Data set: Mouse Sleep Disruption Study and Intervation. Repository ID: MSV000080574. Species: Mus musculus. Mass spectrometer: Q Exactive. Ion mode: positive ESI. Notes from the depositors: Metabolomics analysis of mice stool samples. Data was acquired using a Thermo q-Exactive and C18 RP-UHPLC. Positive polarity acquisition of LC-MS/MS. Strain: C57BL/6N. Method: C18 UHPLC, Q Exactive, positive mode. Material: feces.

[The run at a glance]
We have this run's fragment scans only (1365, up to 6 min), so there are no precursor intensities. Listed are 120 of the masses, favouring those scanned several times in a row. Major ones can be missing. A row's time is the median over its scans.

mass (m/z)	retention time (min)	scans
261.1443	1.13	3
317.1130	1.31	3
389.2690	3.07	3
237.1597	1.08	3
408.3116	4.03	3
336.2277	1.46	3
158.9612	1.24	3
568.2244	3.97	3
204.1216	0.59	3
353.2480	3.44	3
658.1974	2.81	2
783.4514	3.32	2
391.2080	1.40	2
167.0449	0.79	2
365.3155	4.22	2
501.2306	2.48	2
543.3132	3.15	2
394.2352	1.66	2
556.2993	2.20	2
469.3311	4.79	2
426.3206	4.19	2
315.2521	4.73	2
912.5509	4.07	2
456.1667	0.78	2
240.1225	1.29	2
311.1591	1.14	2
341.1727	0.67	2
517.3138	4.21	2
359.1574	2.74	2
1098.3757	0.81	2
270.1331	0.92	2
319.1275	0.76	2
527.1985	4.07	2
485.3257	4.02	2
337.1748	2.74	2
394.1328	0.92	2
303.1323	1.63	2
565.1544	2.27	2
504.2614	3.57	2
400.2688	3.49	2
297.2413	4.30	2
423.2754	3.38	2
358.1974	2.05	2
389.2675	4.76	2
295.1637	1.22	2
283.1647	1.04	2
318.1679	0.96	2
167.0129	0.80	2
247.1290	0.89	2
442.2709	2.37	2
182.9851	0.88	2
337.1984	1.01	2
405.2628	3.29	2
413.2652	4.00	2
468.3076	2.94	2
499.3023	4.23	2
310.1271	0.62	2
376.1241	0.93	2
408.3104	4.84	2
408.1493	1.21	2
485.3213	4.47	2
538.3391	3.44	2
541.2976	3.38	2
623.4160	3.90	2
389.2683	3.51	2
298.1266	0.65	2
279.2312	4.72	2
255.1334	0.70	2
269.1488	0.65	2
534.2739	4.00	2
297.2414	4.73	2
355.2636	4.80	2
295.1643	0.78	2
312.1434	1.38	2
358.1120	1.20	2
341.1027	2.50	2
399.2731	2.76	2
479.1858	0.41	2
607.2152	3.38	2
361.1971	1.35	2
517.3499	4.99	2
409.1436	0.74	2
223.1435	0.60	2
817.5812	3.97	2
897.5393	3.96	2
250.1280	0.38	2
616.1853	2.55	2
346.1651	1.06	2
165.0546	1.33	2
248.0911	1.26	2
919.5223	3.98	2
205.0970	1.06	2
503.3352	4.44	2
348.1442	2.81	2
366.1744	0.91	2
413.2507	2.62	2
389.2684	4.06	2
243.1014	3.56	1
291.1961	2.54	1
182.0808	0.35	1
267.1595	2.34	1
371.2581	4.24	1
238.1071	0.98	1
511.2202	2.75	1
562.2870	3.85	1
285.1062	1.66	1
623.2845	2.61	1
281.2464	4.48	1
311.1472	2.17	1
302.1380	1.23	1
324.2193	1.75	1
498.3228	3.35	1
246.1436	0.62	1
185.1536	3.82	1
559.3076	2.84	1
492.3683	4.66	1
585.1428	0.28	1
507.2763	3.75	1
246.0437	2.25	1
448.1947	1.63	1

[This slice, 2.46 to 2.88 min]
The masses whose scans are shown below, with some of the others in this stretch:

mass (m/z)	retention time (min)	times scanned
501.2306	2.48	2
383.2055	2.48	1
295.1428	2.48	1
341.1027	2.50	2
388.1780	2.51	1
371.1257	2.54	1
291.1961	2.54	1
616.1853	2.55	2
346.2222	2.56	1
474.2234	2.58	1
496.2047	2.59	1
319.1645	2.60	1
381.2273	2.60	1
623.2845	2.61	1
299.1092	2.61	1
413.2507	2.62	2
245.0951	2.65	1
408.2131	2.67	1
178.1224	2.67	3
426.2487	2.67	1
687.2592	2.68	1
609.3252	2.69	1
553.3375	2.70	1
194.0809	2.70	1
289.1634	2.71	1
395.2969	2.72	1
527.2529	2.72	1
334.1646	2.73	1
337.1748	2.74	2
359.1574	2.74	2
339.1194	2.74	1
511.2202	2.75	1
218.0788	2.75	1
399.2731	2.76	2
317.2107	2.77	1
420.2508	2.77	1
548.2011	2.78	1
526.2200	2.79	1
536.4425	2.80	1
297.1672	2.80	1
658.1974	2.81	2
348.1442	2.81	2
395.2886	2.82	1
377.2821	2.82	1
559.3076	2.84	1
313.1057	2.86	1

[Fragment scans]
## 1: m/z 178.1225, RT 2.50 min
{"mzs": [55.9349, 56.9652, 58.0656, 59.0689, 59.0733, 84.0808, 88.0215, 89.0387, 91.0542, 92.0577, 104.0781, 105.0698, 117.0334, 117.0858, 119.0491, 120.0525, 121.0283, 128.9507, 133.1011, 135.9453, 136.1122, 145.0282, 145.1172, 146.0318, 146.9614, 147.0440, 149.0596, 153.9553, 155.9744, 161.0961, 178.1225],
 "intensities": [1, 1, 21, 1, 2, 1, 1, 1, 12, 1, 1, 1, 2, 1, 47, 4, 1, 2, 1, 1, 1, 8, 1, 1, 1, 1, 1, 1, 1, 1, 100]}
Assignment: The ion is C11H16NO+. (p = 1.00).
Peak formulas, by exact mass: 58.0656 C3H8N+ | 91.0542 C7H7+ (C4H9NO lost) | 119.0491 C8H7O+ (C3H9N lost) | 178.1225 C11H16NO+ precursor
Structure candidates for C11H16NO [M]+, most likely first: 0.34 (3-formylphenyl)methyl-trimethylazanium, C[N+](C)(C)Cc1cccc(C=O)c1 | 0.27 (2-formylphenyl)methyl-trimethylazanium, C[N+](C)(C)Cc1ccccc1C=O | 0.16 trimethyl(phenacyl)azanium, C[N+](C)(C)CC(=O)c1ccccc1 | 0.04 (4-formylphenyl)methyl-trimethylazanium, C[N+](C)(C)Cc1ccc(C=O)cc1 | 0.19 not listed

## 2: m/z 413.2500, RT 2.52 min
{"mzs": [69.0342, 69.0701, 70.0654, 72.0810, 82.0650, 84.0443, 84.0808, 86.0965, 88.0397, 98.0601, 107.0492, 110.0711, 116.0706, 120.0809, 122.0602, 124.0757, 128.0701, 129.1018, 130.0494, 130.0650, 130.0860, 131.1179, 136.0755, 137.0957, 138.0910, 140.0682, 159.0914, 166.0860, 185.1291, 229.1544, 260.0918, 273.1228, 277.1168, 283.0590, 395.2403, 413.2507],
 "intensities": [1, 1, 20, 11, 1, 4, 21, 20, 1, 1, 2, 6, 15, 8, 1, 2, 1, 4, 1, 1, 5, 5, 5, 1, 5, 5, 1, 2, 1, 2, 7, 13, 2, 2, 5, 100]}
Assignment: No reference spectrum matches. Candidate ion formulas, none certain: C18H33N6O5+ 0.17. Neutral losses: H2O to 395.2403. Small ions: 159.0914 C10H11N2+, 130.0650 C9H8N+, 130.0494 C5H8NO3+, 122.0602 C7H8NO+, 120.0809 C8H10N+, 116.0706 C5H10NO2+, 88.0397 C3H6NO2+, 86.0965 C5H12N+, 84.0808 C5H10N+, 84.0443 C4H6NO+, 82.0650 C5H8N+, 72.0810 C4H10N+, 70.0654 C4H8N+, 69.0701 C5H9+, 69.0342 C4H5O+.

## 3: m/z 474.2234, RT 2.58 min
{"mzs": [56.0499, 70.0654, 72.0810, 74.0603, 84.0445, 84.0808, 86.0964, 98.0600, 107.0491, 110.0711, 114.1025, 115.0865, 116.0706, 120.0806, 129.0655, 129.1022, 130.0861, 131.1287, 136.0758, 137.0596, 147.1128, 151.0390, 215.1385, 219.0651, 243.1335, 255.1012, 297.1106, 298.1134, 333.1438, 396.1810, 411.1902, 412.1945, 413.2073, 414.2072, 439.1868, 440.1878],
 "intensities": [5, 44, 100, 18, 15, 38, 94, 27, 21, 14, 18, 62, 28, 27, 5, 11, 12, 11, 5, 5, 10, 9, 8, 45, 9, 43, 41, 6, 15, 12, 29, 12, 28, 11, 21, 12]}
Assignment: Tentative composition C24H32N3O7+. This ion alone may not settle the call. (p = 0.62).
Peak formulas, by exact mass: 56.0499 C3H6N+ | 70.0654 C4H8N+ | 72.0810 C4H10N+ | 74.0603 C3H8NO+ | 84.0445 C4H6NO+ | 84.0808 C5H10N+ | 86.0964 C5H12N+ | 98.0600 C5H8NO+ | 107.0491 C7H7O+ | 110.0711 C5H8N3+ | 114.1025 C5H12N3+ | 115.0865 C5H11N2O+ | 116.0706 C5H10NO2+ | 120.0806 C8H10N+ | 129.0655 C5H9N2O2+ | 129.1022 C6H13N2O+ | 130.0861 C6H12NO2+ | 136.0758 C8H10NO+ | 137.0596 C8H9O2+ | 147.1128 C6H15N2O2+ | 151.0390 C8H7O3+ | 215.1385 C10H19N2O3+ | 219.0651 C12H11O4+ | 243.1335 C11H19N2O4+ | 255.1012 C16H15O3+ | 333.1438 C17H21N2O5+ | 396.1810 C23H26NO5+ (CH6N2O2 lost) | 411.1902 C23H27N2O5+ (CH5NO2 lost) | 413.2073 C23H29N2O5+ (CH3NO2 lost) | 439.1868 C24H27N2O6+ (H2O + NH3 lost)

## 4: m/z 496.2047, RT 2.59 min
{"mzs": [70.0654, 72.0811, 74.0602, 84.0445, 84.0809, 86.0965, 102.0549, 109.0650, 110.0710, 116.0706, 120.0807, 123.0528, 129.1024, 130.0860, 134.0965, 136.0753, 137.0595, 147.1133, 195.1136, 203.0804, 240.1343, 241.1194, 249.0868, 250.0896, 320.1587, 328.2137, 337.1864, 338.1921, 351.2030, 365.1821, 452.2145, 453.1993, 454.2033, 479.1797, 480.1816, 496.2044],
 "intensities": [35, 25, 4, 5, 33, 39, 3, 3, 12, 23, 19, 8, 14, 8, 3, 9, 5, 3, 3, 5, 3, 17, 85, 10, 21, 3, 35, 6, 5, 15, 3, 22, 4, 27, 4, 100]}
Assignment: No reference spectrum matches. Candidate ion formulas, none certain: C24H31N3NaO7+ 0.26; C21H30N5O9+ 0.13; C26H30N3O7+ 0.10. Neutral losses: NH3 to 479.1797, HNCO to 453.1993. Small ions: 129.1024 C6H13N2O+, 120.0807 C8H10N+, 116.0706 C5H10NO2+, 110.0710 C5H8N3+, 86.0965 C5H12N+, 84.0809 C5H10N+, 84.0445 C4H6NO+, 72.0811 C4H10N+, 70.0654 C4H8N+.

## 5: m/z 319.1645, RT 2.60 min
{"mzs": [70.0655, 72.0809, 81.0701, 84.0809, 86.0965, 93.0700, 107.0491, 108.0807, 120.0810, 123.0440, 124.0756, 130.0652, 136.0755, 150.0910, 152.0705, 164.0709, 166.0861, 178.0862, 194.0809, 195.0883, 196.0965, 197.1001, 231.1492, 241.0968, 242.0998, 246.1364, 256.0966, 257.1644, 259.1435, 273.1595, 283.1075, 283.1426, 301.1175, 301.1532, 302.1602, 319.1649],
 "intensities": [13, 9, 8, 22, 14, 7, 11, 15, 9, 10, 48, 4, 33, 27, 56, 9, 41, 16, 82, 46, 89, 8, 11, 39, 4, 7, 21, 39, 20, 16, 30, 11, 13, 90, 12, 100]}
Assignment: The ion is C17H23N2O4+. (p = 0.97).
Peak formulas, by exact mass: 70.0655 C4H8N+ | 72.0809 C4H10N+ | 81.0701 C6H9+ | 84.0809 C5H10N+ | 86.0965 C5H12N+ | 93.0700 C7H9+ | 107.0491 C7H7O+ | 108.0807 C7H10N+ | 120.0810 C8H10N+ | 123.0440 C7H7O2+ | 124.0756 C7H10NO+ | 130.0652 C9H8N+ | 136.0755 C8H10NO+ | 150.0910 C9H12NO+ | 152.0705 C8H10NO2+ | 164.0709 C9H10NO2+ | 166.0861 C9H12NO2+ | 178.0862 C10H12NO2+ | 194.0809 C10H12NO3+ | 195.0883 C10H13NO3+• | 196.0965 C10H14NO3+ | 231.1492 C14H19N2O+ (C3H4O3 lost) | 241.0968 C14H13N2O2+ | 256.0966 C15H14NO3+ | 257.1644 C16H21N2O+ (CH2O3 lost) | 259.1435 C15H19N2O2+ (C2H4O2 lost) | 273.1595 C16H21N2O2+ (CH2O2 lost) | 283.1426 C17H19N2O2+ (2 H2O lost) | 301.1532 C17H21N2O3+ (H2O lost) | 319.1649 C17H23N2O4+ precursor

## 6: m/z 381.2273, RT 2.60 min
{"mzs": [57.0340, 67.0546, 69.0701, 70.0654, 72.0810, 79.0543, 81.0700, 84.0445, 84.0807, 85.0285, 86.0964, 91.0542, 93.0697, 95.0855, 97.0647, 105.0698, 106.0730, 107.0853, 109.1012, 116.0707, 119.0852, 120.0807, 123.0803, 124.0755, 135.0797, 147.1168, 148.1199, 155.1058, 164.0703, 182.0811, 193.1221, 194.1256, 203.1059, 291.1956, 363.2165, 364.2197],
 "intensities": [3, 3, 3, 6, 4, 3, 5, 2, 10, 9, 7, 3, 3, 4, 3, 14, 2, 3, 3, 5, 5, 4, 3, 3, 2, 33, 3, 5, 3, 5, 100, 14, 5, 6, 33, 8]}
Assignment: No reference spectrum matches. Candidate ion formulas, none certain: C22H29N4O2+ 0.28. Neutral losses: H2O to 363.2165. Small ions: 147.1168 C11H15+, 119.0852 C9H11+, 105.0698 C8H9+, 86.0964 C5H12N+, 85.0285 C4H5O2+, 84.0807 C5H10N+, 70.0654 C4H8N+.

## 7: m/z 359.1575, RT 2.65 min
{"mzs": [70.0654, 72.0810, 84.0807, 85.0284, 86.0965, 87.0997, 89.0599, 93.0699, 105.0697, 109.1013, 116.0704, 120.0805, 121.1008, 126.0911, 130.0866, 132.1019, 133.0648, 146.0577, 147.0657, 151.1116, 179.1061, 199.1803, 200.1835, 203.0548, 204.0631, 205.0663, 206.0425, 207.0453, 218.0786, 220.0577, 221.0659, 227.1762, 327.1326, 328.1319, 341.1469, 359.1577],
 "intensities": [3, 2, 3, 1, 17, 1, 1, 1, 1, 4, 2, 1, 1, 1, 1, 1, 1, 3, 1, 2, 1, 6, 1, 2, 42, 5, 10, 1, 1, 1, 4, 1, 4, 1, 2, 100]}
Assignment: Ion C17H24N2NaO5+, likely [M+Na]+ of C17H24N2O5; structure open. (p = 0.76).
Peak formulas, by exact mass: 70.0654 C4H8N+ | 84.0807 C5H10N+ | 86.0965 C5H12N+ | 109.1013 C8H13+ | 146.0577 C7H9NNaO+ | 204.0631 C9H11NNaO3+ | 206.0425 C8H9NNaO4+ | 327.1326 C16H20N2NaO4+ (CH4O lost) | 341.1469 C17H22N2NaO4+ (H2O lost) | 359.1577 C17H24N2NaO5+ precursor

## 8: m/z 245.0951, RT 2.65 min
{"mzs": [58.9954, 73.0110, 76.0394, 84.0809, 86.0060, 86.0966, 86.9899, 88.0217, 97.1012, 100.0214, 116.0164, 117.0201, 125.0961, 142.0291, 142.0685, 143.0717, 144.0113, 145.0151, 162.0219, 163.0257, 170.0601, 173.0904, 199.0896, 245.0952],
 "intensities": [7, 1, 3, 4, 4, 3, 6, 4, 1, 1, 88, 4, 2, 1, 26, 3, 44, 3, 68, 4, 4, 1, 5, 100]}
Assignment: Ion C10H17N2O3S+, likely [M+H]+ of C10H16N2O3S; structure open. (p = 0.86). Likely class: Carboxylic acids and derivatives.
Peak formulas, by exact mass: 58.9954 C2H3S+ | 84.0809 C5H10N+ | 86.0060 C3H4NS+ | 86.9899 C3H3OS+ | 88.0217 C3H6NS+ | 116.0164 C4H6NOS+ | 142.0685 C7H12NS+ | 144.0113 C5H6NO2S+ | 162.0219 C5H8NO3S+ (C5H9N lost) | 199.0896 C9H15N2OS+ (CH2O2 lost) | 245.0952 C10H17N2O3S+ precursor

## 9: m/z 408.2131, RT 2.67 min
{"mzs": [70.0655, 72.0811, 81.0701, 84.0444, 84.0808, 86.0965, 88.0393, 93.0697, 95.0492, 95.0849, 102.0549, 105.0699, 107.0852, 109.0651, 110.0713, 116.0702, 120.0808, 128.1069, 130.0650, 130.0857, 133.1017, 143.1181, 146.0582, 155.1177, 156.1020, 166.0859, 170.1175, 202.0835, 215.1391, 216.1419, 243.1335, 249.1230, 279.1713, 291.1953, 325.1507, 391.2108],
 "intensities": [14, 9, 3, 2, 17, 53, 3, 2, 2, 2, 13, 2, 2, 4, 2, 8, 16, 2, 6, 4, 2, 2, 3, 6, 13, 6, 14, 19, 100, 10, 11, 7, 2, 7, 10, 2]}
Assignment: Ion C20H30N3O6+, likely [M+H]+ of C20H29N3O6; structure open. (p = 0.95). Likely class: Polypeptides.
Peak formulas, by exact mass: 70.0655 C4H8N+ | 72.0811 C4H10N+ | 84.0808 C5H10N+ | 86.0965 C5H12N+ | 102.0549 C4H8NO2+ | 116.0702 C5H10NO2+ | 120.0808 C8H10N+ | 130.0650 C9H8N+ | 130.0857 C6H12NO2+ | 155.1177 C8H15N2O+ | 156.1020 C8H14NO2+ | 166.0859 C9H12NO2+ | 170.1175 C9H16NO2+ | 215.1391 C10H19N2O3+ | 243.1335 C11H19N2O4+ | 249.1230 C13H17N2O3+ | 291.1953 C18H27O3+

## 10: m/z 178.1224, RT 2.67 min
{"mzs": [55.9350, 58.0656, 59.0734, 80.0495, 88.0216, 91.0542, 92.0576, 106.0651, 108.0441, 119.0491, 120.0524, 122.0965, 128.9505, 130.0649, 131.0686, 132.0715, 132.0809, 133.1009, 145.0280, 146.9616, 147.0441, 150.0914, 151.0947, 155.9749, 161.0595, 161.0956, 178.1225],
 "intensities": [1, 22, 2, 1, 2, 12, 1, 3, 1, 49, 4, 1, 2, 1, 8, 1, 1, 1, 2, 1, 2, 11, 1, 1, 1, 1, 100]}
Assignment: The ion is C11H16NO+. Possibly formed in the source. (p = 0.96).
Peak formulas, by exact mass: 58.0656 C3H8N+ | 91.0542 C7H7+ (C4H9NO lost) | 106.0651 C7H8N+ (C4H8O lost) | 119.0491 C8H7O+ (C3H9N lost) | 150.0914 C9H12NO+ (C2H4 lost) | 178.1225 C11H16NO+ precursor

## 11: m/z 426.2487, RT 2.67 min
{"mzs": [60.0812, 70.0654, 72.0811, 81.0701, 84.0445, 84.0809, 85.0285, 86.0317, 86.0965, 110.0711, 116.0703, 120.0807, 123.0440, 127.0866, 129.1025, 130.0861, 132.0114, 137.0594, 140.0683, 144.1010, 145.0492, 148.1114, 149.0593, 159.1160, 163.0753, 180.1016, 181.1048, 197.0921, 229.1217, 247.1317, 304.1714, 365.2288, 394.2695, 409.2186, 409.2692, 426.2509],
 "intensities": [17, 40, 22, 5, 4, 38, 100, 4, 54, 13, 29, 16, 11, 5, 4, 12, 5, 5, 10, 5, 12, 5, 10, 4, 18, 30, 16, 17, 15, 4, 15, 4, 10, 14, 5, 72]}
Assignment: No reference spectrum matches. No formula scored well. Small ions: 120.0807 C8H10N+, 116.0703 C5H10NO2+, 86.0965 C5H12N+, 85.0285 C4H5O2+, 84.0809 C5H10N+, 81.0701 C6H9+, 72.0811 C4H10N+, 70.0654 C4H8N+, 60.0812 C3H10N+.

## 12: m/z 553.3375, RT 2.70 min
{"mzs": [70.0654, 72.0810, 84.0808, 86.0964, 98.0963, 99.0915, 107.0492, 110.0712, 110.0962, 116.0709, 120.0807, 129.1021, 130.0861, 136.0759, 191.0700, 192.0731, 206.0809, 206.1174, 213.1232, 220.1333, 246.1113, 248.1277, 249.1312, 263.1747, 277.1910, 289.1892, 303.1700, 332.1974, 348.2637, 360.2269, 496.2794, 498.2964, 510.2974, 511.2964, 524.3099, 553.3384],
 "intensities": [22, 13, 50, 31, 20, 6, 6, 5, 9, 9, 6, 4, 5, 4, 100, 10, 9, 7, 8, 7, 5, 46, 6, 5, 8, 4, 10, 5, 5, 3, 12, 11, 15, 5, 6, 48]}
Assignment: Ion C31H45N4O5+, likely [M+H]+ of C31H44N4O5; structure open. (p = 0.93).
Peak formulas, by exact mass: 70.0654 C4H8N+ | 72.0810 C4H10N+ | 84.0808 C5H10N+ | 86.0964 C5H12N+ | 98.0963 C6H12N+ | 99.0915 C5H11N2+ | 107.0492 C7H7O+ | 110.0712 C5H8N3+ | 110.0962 C7H12N+ | 116.0709 C5H10NO2+ | 120.0807 C8H10N+ | 129.1021 C6H13N2O+ | 130.0861 C6H12NO2+ | 136.0759 C8H10NO+ | 191.0700 C11H11O3+ | 206.0809 C11H12NO3+ | 206.1174 C12H16NO2+ | 213.1232 C10H17N2O3+ | 220.1333 C13H18NO2+ | 246.1113 C14H16NO3+ | 248.1277 C14H18NO3+ | 263.1747 C15H23N2O2+ | 277.1910 C16H25N2O2+ | 289.1892 C17H25N2O2+ | 303.1700 C17H23N2O3+ | 332.1974 C18H26N3O3+ | 348.2637 C20H34N3O2+ | 496.2794 C28H38N3O5+ (C3H7N lost) | 498.2964 C28H40N3O5+ (C3H5N lost) | 510.2974 C29H40N3O5+ (C2H5N lost) | 524.3099 C30H42N3O5+ (CH3N lost) | 553.3384 C31H45N4O5+ precursor

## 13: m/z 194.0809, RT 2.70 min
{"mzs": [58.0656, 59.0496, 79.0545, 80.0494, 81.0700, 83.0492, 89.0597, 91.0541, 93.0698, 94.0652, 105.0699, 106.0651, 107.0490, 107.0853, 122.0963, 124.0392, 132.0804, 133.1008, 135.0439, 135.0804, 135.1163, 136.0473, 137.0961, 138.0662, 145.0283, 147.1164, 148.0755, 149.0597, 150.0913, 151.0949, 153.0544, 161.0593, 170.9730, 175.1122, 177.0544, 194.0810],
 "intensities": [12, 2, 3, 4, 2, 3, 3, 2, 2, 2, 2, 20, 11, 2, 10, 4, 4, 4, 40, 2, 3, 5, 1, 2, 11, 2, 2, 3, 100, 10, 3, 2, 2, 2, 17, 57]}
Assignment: Tentative composition C10H12NO3+. (p = 0.54).
Peak formulas, by exact mass: 58.0656 C3H8N+ | 106.0651 C7H8N+ (C3H4O3 lost) | 107.0490 C7H7O+ (C3H5NO2 lost) | 122.0963 C8H12N+ (C2O3 lost) | 124.0392 C6H6NO2+ (C4H6O lost) | 132.0804 C9H10N+ (CH2O3 lost) | 135.0439 C8H7O2+ (C2H5NO lost) | 145.0283 C9H5O2+ | 150.0913 C9H12NO+ (CO2 lost) | 177.0544 C10H9O3+ (NH3 lost) | 194.0810 C10H12NO3+ precursor

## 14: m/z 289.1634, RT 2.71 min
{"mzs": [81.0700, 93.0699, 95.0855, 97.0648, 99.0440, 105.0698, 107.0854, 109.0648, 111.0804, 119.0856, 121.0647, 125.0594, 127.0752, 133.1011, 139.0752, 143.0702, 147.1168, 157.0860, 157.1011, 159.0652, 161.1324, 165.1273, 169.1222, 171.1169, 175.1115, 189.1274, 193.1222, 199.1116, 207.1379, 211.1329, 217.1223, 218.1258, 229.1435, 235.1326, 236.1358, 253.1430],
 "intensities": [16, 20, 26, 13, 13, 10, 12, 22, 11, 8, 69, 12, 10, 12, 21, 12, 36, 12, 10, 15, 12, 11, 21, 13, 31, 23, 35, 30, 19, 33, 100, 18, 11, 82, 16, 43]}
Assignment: Ion C14H25O6+, likely [M+H]+ of C14H24O6; structure open. (p = 0.99).
Peak formulas, by exact mass: 81.0700 C6H9+ | 93.0699 C7H9+ | 95.0855 C7H11+ | 97.0648 C6H9O+ | 99.0440 C5H7O2+ | 105.0698 C8H9+ | 107.0854 C8H11+ | 109.0648 C7H9O+ | 111.0804 C7H11O+ | 119.0856 C9H11+ | 121.0647 C8H9O+ | 125.0594 C7H9O2+ | 127.0752 C7H11O2+ | 133.1011 C10H13+ | 139.0752 C8H11O2+ | 143.0702 C7H11O3+ | 147.1168 C11H15+ | 157.0860 C8H13O3+ | 157.1011 C12H13+ | 159.0652 C7H11O4+ | 161.1324 C12H17+ | 165.1273 C11H17O+ | 169.1222 C10H17O2+ | 171.1169 C13H15+ | 175.1115 C12H15O+ | 189.1274 C13H17O+ | 193.1222 C12H17O2+ | 199.1116 C14H15O+ | 207.1379 C13H19O2+ | 211.1329 C12H19O3+ (C2H6O3 lost) | 217.1223 C14H17O2+ | 229.1435 C12H21O4+ (C2H4O2 lost) | 235.1326 C14H19O3+ (3 H2O lost) | 253.1430 C14H21O4+ (2 H2O lost)
Structure candidates for C14H24O6 [M+H]+, most likely first: 0.30 3,10-dihydroxy-4,9-dimethyldodec-6-enedioic acid, CC(CC=CCC(C)C(O)CC(=O)O)C(O)CC(=O)O | 0.70 not listed

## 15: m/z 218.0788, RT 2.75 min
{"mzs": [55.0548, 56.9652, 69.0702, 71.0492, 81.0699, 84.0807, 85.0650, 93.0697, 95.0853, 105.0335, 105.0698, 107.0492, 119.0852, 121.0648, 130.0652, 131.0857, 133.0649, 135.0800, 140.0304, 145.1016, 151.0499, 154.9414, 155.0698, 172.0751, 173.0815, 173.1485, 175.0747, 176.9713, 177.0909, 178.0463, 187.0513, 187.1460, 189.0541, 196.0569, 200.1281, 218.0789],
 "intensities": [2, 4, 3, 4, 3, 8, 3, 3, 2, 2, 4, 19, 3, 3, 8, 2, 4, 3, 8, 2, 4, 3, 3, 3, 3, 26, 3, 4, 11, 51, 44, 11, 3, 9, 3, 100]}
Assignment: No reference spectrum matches. No formula scored well. Small ions: 119.0852 C9H11+, 105.0698 C8H9+, 93.0697 C7H9+, 85.0650 C5H9O+, 84.0807 C5H10N+, 69.0702 C5H9+.

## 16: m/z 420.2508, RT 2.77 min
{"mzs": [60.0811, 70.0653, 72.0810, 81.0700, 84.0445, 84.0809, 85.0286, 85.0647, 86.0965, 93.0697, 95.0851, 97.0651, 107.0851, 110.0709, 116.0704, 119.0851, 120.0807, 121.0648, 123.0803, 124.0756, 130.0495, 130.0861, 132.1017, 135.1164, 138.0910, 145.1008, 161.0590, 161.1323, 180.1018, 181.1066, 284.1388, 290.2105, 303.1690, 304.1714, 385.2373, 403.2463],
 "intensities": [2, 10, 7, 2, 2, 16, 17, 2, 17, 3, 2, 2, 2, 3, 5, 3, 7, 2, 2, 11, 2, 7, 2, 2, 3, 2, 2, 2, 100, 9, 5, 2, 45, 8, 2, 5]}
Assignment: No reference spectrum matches. Candidate ion formulas, none certain: C20H39NO6P+ 0.23. Small ions: 120.0807 C8H10N+, 116.0704 C5H10NO2+, 86.0965 C5H12N+, 85.0286 C4H5O2+, 84.0809 C5H10N+, 72.0810 C4H10N+, 70.0653 C4H8N+.

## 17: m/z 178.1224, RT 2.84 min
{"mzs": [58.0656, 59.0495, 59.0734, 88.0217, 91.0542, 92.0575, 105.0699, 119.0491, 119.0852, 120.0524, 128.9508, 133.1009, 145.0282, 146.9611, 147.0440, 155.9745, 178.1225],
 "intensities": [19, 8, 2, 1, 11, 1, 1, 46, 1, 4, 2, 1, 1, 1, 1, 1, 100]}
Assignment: The ion is C11H16NO+. (p = 1.00).
Peak formulas, by exact mass: 58.0656 C3H8N+ | 59.0495 C3H7O+ | 91.0542 C7H7+ (C4H9NO lost) | 119.0491 C8H7O+ (C3H9N lost) | 178.1225 C11H16NO+ precursor
Structure candidates for C11H16NO [M]+, most likely first: 0.34 (3-formylphenyl)methyl-trimethylazanium, C[N+](C)(C)Cc1cccc(C=O)c1 | 0.27 (2-formylphenyl)methyl-trimethylazanium, C[N+](C)(C)Cc1ccccc1C=O | 0.16 trimethyl(phenacyl)azanium, C[N+](C)(C)CC(=O)c1ccccc1 | 0.04 (4-formylphenyl)methyl-trimethylazanium, C[N+](C)(C)Cc1ccc(C=O)cc1 | 0.19 not listed

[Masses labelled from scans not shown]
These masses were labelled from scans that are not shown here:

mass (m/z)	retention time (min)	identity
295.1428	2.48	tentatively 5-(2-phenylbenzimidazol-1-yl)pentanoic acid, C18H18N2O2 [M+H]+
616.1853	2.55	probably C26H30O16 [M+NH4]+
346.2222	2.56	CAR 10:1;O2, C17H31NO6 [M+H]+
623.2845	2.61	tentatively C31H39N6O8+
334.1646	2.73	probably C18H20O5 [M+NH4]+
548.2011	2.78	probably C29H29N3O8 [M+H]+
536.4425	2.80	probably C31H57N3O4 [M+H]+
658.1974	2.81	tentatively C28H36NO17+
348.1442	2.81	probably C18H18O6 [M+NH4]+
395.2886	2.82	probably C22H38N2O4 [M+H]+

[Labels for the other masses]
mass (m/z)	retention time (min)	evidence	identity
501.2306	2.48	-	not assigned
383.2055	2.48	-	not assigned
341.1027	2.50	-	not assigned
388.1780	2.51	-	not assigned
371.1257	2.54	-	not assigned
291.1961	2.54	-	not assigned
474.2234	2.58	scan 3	tentatively C24H32N3O7+
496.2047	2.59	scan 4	not assigned
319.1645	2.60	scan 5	C17H23N2O4+
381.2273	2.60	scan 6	not assigned
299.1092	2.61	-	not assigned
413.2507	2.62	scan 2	not assigned
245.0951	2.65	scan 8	probably C10H16N2O3S [M+H]+
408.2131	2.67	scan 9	probably C20H29N3O6 [M+H]+
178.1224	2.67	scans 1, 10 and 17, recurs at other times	C11H16NO+ (perhaps background, or a peak's tail)
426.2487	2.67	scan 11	not assigned
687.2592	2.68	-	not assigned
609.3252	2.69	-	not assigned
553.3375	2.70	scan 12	probably C31H44N4O5 [M+H]+
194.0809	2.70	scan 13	tentatively C10H12NO3+
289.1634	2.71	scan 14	probably C14H24O6 [M+H]+
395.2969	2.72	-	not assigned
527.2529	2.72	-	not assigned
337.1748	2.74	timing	probably [M+H]+ of the molecule that gives 359.1574 (C17H24N2O5)
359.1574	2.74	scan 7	probably C17H24N2O5 [M+Na]+
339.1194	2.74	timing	probably [M+Na]+ of the molecule that gives 334.1646 (C18H20O5)
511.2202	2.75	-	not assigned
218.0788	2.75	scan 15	not assigned
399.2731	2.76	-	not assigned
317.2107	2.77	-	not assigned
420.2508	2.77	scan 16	not assigned
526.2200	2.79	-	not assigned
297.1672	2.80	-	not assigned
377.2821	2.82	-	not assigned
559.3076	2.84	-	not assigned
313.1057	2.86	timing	probably [M+H-H2O]+ of the molecule that gives 348.1442 (C18H18O6)

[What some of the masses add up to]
- At 2.73 min, 2 masses probably come from one molecule, C18H20O5: 334.1646 [M+NH4]+ and 339.1194 [M+Na]+.
- At 2.74 min, 2 masses probably come from one molecule, C17H24N2O5: 359.1574 [M+Na]+ and 337.1748 [M+H]+.
- At 2.81 min, 2 masses probably come from one molecule, C18H18O6: 348.1442 [M+NH4]+ and 313.1057 [M+H-H2O]+.